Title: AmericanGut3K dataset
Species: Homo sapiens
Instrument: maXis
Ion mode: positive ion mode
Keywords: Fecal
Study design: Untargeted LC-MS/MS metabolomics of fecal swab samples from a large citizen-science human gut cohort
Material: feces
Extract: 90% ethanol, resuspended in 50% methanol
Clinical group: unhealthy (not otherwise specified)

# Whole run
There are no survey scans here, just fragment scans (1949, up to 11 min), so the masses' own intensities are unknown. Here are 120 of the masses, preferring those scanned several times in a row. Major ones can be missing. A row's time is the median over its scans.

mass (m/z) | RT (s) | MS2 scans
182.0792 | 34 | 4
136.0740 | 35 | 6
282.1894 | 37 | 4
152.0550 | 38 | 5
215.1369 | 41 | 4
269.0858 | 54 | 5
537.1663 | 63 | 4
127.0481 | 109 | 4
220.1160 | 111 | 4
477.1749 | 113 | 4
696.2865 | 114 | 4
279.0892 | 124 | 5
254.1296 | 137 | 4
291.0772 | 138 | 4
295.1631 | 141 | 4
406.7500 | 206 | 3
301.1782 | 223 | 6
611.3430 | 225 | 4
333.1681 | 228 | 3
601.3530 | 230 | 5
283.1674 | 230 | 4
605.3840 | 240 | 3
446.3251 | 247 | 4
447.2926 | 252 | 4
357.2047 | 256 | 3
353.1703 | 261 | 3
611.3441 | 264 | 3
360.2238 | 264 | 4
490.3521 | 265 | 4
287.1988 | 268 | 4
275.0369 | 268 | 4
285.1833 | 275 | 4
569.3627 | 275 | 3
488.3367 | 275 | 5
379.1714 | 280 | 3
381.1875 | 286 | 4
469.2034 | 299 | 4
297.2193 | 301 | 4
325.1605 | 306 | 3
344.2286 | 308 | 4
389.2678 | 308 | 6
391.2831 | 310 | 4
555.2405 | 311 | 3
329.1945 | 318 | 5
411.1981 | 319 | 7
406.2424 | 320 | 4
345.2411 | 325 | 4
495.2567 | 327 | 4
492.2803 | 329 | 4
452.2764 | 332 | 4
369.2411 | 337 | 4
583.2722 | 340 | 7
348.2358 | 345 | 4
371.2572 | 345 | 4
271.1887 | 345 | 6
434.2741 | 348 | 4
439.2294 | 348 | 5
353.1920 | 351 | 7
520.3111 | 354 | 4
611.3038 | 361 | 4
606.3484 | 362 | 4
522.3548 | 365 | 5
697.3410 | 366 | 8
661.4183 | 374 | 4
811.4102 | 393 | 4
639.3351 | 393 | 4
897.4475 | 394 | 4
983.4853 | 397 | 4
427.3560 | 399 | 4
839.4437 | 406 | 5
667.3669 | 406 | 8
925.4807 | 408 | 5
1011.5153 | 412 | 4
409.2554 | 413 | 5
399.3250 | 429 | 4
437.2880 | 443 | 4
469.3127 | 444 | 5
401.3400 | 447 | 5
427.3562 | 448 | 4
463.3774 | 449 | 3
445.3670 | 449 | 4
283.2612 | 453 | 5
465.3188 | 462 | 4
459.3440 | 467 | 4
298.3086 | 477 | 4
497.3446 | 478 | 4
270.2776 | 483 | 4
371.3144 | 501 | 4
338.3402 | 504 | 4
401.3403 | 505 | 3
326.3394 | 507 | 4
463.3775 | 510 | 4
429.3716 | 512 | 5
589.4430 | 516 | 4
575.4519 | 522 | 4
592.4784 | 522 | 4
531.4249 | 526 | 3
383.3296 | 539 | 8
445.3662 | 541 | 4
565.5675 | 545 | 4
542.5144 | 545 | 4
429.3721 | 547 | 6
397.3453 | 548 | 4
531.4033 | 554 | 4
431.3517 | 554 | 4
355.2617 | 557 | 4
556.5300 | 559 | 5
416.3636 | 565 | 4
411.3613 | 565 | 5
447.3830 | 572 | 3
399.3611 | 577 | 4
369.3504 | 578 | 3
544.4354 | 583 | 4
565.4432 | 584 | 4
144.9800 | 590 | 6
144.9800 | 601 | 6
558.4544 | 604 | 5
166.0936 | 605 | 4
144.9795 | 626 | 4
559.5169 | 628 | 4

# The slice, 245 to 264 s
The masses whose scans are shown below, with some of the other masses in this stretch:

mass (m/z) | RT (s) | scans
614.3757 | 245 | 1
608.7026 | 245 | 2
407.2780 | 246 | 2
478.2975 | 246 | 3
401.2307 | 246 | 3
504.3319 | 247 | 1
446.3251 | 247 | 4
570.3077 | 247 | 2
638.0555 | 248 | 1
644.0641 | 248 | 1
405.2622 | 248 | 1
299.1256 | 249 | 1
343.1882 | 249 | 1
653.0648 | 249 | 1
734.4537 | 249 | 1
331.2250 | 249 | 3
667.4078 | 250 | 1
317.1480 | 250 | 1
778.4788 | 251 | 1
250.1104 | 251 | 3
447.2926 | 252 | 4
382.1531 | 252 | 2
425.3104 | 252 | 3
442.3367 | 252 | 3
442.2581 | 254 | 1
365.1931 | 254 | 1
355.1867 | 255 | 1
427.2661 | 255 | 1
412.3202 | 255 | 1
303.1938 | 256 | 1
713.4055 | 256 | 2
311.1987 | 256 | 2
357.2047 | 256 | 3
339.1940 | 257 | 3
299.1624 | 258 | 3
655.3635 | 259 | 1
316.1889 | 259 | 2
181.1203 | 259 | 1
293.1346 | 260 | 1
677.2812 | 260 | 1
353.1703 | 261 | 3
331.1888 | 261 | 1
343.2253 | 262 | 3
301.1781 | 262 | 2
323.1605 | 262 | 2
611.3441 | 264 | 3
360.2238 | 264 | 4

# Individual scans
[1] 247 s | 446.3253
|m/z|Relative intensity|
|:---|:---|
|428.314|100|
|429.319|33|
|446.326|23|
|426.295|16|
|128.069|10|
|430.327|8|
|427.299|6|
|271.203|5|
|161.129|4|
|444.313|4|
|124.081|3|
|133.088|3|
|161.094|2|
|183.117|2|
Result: Composition C27H44NO4+; not identified further.
Annotated peaks: 446.326 C27H44NO4+ (precursor) | 428.314 C27H42NO3+ loss of H2O | 271.203 C19H27O+ | 128.069 C6H10NO2+

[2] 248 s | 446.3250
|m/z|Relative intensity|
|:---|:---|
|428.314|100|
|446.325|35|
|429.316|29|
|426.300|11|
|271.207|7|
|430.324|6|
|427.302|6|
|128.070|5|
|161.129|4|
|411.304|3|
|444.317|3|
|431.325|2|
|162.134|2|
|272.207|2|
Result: Composition C27H44NO4+; not identified further. Class: Steroids and steroid derivatives.
Annotated peaks: 446.325 C27H44NO4+ (precursor) | 428.314 C27H42NO3+ loss of H2O | 128.070 C6H10NO2+

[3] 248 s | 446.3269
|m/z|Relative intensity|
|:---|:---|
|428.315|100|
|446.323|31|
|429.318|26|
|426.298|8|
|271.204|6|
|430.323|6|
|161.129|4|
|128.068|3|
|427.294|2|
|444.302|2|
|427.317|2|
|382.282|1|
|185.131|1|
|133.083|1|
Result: Composition C27H44NO4+; not identified further.

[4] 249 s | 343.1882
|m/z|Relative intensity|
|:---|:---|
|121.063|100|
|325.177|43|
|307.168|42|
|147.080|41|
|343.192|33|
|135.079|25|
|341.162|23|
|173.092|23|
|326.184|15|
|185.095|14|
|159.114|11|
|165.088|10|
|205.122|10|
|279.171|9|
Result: C21H27O4+; most likely C21H26O4 as [M+H]+. No structure assigned.
Chance of each structure for C21H26O4 [M+H]+: CC12C=CC(=O)C=C1CCC1C2C(O)CC2(C)C(=C(O)C=O)CCC12 (in silico): 4% | CC12C=CC(=O)C=C1CCC1C2CCC2(C=O)C(C(=O)CO)CCC12: 4% | CC12C=CC(=O)C=C1CCC1C2C(O)CC2(C)C1CC1OCC(=O)C12: 3% | none of these: 89%
Annotated peaks: 325.177 C21H25O3+ loss of H2O | 307.168 C21H23O2+ loss of 2 H2O | 279.171 C20H23O+ loss of CH2O2 + H2O | 185.095 C13H13O+ | 165.088 C10H13O2+ | 159.114 C12H15+ | 147.080 C10H11O+ | 135.079 C9H11O+ | 121.063 C8H9O+

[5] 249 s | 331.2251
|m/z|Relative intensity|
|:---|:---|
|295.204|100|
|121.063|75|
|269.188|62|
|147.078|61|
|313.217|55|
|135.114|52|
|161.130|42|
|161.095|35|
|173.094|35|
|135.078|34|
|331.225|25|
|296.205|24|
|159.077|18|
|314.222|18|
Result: Composition C21H31O3+; not identified further.
Annotated peaks: 331.225 C21H31O3+ (precursor) | 295.204 C21H27O+ loss of 2 H2O | 269.188 C19H25O+ loss of C2H6O2 | 173.094 C12H13O+ | 161.130 C12H17+ | 161.095 C11H13O+ | 147.078 C10H11O+ | 135.114 C10H15+ | 135.078 C9H11O+ | 121.063 C8H9O+

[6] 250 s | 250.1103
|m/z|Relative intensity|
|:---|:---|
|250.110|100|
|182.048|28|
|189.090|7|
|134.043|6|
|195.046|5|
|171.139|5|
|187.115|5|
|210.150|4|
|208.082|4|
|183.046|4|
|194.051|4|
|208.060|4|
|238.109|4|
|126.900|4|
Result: Best ion formula, uncertain: C11H16N5S+. This scan alone may not settle the call.

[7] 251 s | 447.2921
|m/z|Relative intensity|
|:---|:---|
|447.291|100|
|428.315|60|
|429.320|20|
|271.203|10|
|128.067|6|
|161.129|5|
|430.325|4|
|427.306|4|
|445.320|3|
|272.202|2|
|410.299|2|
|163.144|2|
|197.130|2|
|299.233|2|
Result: Best ion formula, uncertain: C21H44NaO8+. Another ion of the same compound would help confirm this.

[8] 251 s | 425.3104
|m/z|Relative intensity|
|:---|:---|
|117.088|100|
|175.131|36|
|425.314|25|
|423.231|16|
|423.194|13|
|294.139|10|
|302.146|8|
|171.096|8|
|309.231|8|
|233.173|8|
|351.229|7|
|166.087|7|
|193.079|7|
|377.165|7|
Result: [M+H]+ of C21H44O8, probably PPG (7), CC(O)COC(C)COC(C)COC(C)COC(C)COC(C)COC(C)CO.
Chance of each structure for C21H44O8 [M+H]+: PPG (7), CC(O)COC(C)COC(C)COC(C)COC(C)COC(C)COC(C)CO: 72% | none of these: 28%
Annotated peaks: 233.173 C12H25O4+ | 175.131 C9H19O3+ | 117.088 C6H13O2+

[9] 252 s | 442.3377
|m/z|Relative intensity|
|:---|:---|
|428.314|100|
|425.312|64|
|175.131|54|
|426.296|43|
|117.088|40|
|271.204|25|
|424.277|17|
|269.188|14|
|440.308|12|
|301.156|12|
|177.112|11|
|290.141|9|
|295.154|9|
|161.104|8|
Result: Elutes with scan 8, and together they fit one molecule, C21H44O8, as [M+H]+ there and [M+NH4]+ here. So this ion is probably C21H48NO8+.

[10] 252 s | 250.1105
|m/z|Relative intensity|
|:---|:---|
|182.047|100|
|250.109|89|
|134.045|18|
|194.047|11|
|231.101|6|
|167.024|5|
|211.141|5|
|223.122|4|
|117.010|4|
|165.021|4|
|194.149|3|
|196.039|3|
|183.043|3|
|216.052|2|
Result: C11H16N5S+; most likely C11H15N5S as [M+H]+. No structure assigned.
Chance of each structure for C11H15N5S [M+H]+: N-(3-methylbut-2-enyl)-2-methylsulfanyl-7H-purin-6-amine, CSc1nc(NCC=C(C)C)c2[nH]cnc2n1: 34% | none of these: 66%
Annotated peaks: 250.109 C11H16N5S+ (precursor) | 194.047 C7H8N5S+ loss of C4H8 | 182.047 C6H8N5S+ loss of C5H8 | 134.045 C5H4N5+

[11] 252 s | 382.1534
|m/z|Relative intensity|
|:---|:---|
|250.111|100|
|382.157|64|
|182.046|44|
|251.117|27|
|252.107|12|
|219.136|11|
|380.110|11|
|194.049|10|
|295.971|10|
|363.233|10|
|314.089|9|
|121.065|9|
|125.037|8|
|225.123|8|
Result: Precursor loses C5H8O4 to 250.111. No formula scored well. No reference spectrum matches.

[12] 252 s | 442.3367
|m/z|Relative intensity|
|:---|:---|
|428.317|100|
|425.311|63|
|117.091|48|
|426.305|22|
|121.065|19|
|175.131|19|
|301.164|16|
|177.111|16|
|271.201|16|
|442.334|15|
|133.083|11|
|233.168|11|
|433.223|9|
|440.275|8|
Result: Elutes with scan 8, and the two masses fit one molecule, C21H44O8, as [M+H]+ there and [M+NH4]+ here. The ion is then C21H48NO8+.

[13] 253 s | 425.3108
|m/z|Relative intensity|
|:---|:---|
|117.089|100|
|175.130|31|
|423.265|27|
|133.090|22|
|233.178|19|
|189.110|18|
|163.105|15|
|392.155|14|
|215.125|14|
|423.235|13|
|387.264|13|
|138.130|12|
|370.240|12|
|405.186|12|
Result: Best ion formula, uncertain: C21H45O8+. This scan alone may not settle the call.

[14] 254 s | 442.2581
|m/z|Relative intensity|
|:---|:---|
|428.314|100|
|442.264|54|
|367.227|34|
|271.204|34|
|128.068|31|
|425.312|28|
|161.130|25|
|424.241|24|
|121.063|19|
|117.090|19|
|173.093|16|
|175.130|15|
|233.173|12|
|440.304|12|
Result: Precursor loses C2H5NO2 to 367.227. No formula scored well. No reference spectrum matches.

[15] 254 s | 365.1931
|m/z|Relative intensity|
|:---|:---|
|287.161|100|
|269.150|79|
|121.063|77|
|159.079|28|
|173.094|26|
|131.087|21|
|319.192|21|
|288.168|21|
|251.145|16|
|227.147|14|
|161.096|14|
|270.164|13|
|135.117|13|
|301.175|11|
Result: C20H29O6+; most likely C20H28O6 as [M+H]+. No structure assigned.
Annotated peaks: 301.175 C19H25O3+ loss of CH2O2 + H2O | 287.161 C18H23O3+ loss of C2H6O3 | 269.150 C18H21O2+ | 251.145 C11H23O6+ | 173.094 C12H13O+ | 159.079 C11H11O+ | 121.063 C8H9O+

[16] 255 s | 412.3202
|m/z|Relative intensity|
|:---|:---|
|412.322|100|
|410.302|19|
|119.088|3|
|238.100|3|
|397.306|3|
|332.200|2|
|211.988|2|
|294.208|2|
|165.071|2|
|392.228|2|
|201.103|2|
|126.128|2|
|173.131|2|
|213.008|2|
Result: Small ions: 173.131 C13H17+. No formula scored well. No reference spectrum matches.

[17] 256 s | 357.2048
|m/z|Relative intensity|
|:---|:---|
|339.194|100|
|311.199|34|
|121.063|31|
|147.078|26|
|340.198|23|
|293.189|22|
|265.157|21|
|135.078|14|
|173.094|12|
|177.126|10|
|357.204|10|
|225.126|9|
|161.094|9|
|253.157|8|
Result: Composition C22H29O4+; not identified further.
Annotated peaks: 357.204 C22H29O4+ (precursor) | 339.194 C22H27O3+ loss of H2O | 311.199 C21H27O2+ loss of CH2O2 | 293.189 C21H25O+ loss of CH2O2 + H2O | 265.157 C19H21O+ loss of C3H8O3 | 253.157 C18H21O+ | 225.126 C16H17O+ | 177.126 C12H17O+ | 173.094 C12H13O+ | 161.094 C11H13O+ | 147.078 C10H11O+ | 135.078 C9H11O+ | 121.063 C8H9O+

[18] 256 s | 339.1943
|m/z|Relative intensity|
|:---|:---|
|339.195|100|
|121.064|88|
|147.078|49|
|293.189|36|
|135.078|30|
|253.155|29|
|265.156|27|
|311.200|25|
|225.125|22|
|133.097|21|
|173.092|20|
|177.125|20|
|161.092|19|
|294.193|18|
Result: Precursor loses CO to 311.200, CH2O2 to 293.189. No formula scored well. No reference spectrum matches.

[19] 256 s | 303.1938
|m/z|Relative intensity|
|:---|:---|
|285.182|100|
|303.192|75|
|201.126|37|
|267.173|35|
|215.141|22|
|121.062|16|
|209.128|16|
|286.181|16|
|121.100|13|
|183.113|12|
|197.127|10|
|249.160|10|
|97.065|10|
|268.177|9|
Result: C19H27O3+; most likely C19H26O3 as [M+H]+. No structure assigned.
Chance of each structure for C19H26O3 [M+H]+: 4-Androsten-11beta-ol-3,17-dione, CC12CC(O)C3C(CCC4=CC(=O)CCC43C)C1CCC2=O: 40% | CC12CCC3(O)C(CC=C4CC(=O)CCC43C)C1CCC2=O: 16% | CC1CC2C(C(O)CC3(C)C(=O)CCC23)C2CCC(=O)C=C12: 6% | CC12CC(=O)CC1C1CCC3=CC(=O)CCC3(C)C1C(O)C2: 4% | none of these: 34%
Annotated peaks: 303.192 C19H27O3+ (precursor) | 285.182 C19H25O2+ loss of H2O | 249.160 C19H21+ loss of 3 H2O | 215.141 C15H19O+ loss of C4H8O2 | 201.126 C14H17O+ | 183.113 C14H15+ | 121.100 C9H13+ | 97.065 C6H9O+

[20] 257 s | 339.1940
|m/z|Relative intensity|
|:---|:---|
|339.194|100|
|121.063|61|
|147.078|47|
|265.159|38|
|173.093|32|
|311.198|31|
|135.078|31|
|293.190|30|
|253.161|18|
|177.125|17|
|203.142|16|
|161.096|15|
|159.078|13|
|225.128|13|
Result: Composition C22H27O3+; not identified further.
Annotated peaks: 339.194 C22H27O3+ (precursor) | 311.198 C21H27O2+ loss of CO | 177.125 C12H17O+ | 173.093 C12H13O+ | 159.078 C11H11O+ | 147.078 C10H11O+ | 135.078 C9H11O+ | 121.063 C8H9O+

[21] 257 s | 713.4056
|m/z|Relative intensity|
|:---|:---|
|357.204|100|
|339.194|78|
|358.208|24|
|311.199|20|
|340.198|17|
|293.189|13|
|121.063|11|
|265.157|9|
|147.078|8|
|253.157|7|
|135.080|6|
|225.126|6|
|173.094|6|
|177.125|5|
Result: Composition C44H57O8+; not identified further.
Annotated peaks: 357.204 C22H29O4+ | 311.199 C21H27O2+ | 293.189 C21H25O+ | 265.157 C19H21O+ | 253.157 C18H21O+ | 225.126 C16H17O+ | 177.125 C12H17O+ | 173.094 C12H13O+ | 147.078 C10H11O+ | 135.080 C9H11O+ | 121.063 C8H9O+

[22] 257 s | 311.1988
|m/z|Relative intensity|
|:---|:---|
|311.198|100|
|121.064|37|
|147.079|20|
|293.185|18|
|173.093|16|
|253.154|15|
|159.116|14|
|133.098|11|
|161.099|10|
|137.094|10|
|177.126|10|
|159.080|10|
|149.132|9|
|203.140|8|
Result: Composition C21H27O2+; not identified further. May be an in-source fragment.
Annotated peaks: 293.185 C21H25O+ loss of H2O | 253.154 C18H21O+ loss of C3H6O | 203.140 C14H19O+ | 177.126 C12H17O+ | 173.093 C12H13O+ | 147.079 C10H11O+ | 137.094 C9H13O+ | 133.098 C10H13+ | 121.064 C8H9O+

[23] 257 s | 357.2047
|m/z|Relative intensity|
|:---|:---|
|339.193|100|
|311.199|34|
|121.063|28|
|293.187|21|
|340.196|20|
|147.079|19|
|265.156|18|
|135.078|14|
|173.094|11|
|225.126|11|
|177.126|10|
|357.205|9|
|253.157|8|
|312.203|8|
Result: Composition C22H29O4+; not identified further. Class: Steroids and steroid derivatives.
Annotated peaks: 357.205 C22H29O4+ (precursor) | 339.193 C22H27O3+ loss of H2O | 311.199 C21H27O2+ loss of CH2O2 | 293.187 C21H25O+ loss of CH2O2 + H2O | 265.156 C19H21O+ loss of C3H8O3 | 253.157 C18H21O+ | 225.126 C16H17O+ | 177.126 C12H17O+ | 173.094 C12H13O+ | 147.079 C10H11O+ | 135.078 C9H11O+ | 121.063 C8H9O+

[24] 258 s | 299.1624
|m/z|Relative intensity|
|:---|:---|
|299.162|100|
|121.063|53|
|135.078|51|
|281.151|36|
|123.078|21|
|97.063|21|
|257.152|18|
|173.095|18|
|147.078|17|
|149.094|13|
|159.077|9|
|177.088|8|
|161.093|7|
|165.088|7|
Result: Composition C19H23O3+; not identified further.
Annotated peaks: 299.162 C19H23O3+ (precursor) | 281.151 C19H21O2+ loss of H2O | 257.152 C17H21O2+ loss of C2H2O | 177.088 C11H13O2+ | 173.095 C12H13O+ | 165.088 C10H13O2+ | 159.077 C11H11O+ | 149.094 C10H13O+ | 147.078 C10H11O+ | 135.078 C9H11O+ | 123.078 C8H11O+ | 121.063 C8H9O+ | 97.063 C6H9O+

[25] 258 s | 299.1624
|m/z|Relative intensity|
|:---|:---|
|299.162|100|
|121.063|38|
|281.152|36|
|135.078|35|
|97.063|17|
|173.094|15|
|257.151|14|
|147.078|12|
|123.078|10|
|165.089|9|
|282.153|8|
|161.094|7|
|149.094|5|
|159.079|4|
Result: Composition C19H23O3+; not identified further.
Annotated peaks: 299.162 C19H23O3+ (precursor) | 281.152 C19H21O2+ loss of H2O | 257.151 C17H21O2+ loss of C2H2O | 173.094 C12H13O+ | 165.089 C10H13O2+ | 161.094 C11H13O+ | 159.079 C11H11O+ | 149.094 C10H13O+ | 147.078 C10H11O+ | 135.078 C9H11O+ | 123.078 C8H11O+ | 121.063 C8H9O+ | 97.063 C6H9O+

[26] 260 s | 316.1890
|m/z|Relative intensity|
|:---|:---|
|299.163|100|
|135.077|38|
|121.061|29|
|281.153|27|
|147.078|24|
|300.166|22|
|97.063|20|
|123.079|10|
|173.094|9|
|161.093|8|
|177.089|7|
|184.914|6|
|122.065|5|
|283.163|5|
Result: Best ion formula, uncertain: C19H26NO3+.
Annotated peaks: 299.163 C19H23O3+ loss of NH3 | 177.089 C11H13O2+ | 173.094 C12H13O+ | 161.093 C11H13O+ | 147.078 C10H11O+ | 135.077 C9H11O+ | 123.079 C8H11O+ | 97.063 C6H9O+

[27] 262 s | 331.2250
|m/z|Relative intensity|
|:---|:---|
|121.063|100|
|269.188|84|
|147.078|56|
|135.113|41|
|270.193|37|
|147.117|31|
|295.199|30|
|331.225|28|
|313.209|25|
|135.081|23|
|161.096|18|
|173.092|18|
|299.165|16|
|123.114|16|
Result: C21H31O3+; most likely C21H30O3 as [M+H]+. No structure assigned. This scan alone may not settle the call.
Chance of each structure for C21H30O3 [M+H]+: COCOC1CCC2C3CCC4=CC(=O)C=CC4(C)C3CCC12C: 18% | CC12C=CC(=O)C=C1CCC1C2C(O)CC2(C)C(CCO)CCC12: 9% | CC12C=CC(=O)C=C1CC(O)C1C2CCC2(C)C(CCO)CCC12: 5% | none of these: 68%
Annotated peaks: 331.225 C21H31O3+ (precursor) | 269.188 C19H25O+ loss of C2H6O2 | 147.078 C10H11O+ | 121.063 C8H9O+

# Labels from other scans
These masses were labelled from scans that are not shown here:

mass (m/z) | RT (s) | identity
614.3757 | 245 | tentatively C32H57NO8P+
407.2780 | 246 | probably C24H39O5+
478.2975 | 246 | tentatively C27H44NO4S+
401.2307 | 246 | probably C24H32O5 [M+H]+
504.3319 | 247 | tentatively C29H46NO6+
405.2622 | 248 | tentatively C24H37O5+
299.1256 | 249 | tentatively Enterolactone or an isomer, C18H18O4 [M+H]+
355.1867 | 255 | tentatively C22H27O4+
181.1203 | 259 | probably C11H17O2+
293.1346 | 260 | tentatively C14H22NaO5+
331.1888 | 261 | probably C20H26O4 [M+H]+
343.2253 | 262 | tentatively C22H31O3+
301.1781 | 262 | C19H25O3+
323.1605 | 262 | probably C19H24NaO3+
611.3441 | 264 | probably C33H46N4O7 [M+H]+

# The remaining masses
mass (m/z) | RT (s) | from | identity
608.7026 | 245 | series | probably a PEG-type polymer or detergent, one of a series with steps of C2H4O
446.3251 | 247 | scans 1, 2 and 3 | C27H44NO4+
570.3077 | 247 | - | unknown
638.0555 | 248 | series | probably a PEG-type polymer or detergent, one of a series with steps of C2H4O
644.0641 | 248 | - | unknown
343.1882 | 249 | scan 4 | probably C21H26O4 [M+H]+
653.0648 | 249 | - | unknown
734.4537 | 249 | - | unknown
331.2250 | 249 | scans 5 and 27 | probably C21H30O3 [M+H]+
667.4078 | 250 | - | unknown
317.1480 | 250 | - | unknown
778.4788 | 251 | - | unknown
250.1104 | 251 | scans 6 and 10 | probably C11H15N5S [M+H]+
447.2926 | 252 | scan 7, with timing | probably [M+Na]+ of the molecule that gives 425.3104 (likely PPG (7)), usually a lab contaminant
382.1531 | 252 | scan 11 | unknown
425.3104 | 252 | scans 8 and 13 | likely PPG (7), C21H44O8 [M+H]+, usually a lab contaminant
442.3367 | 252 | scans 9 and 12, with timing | probably [M+NH4]+ of the molecule that gives 425.3104 (likely PPG (7)), usually a lab contaminant
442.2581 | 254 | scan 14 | unknown
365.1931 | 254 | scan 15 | probably C20H28O6 [M+H]+
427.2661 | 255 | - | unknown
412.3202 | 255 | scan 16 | unknown
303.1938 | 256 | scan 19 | probably C19H26O3 [M+H]+
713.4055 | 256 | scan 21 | C44H57O8+
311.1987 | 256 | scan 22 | C21H27O2+
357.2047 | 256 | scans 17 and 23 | C22H29O4+
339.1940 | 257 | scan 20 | C22H27O3+
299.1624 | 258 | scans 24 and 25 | C19H23O3+
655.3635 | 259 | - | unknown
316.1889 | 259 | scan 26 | tentatively C19H26NO3+
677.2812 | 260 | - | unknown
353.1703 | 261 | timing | probably [M+Na]+ of the molecule that gives 331.1888 (C20H26O4)
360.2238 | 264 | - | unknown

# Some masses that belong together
- At 252 s, 3 masses probably come from one molecule, likely PPG (7) (C21H44O8), usually a lab contaminant: 425.3104 [M+H]+, 447.2926 [M+Na]+ and 442.3367 [M+NH4]+.
- At 261 s, 2 masses probably come from one molecule, C20H26O4: 331.1888 [M+H]+ and 353.1703 [M+Na]+.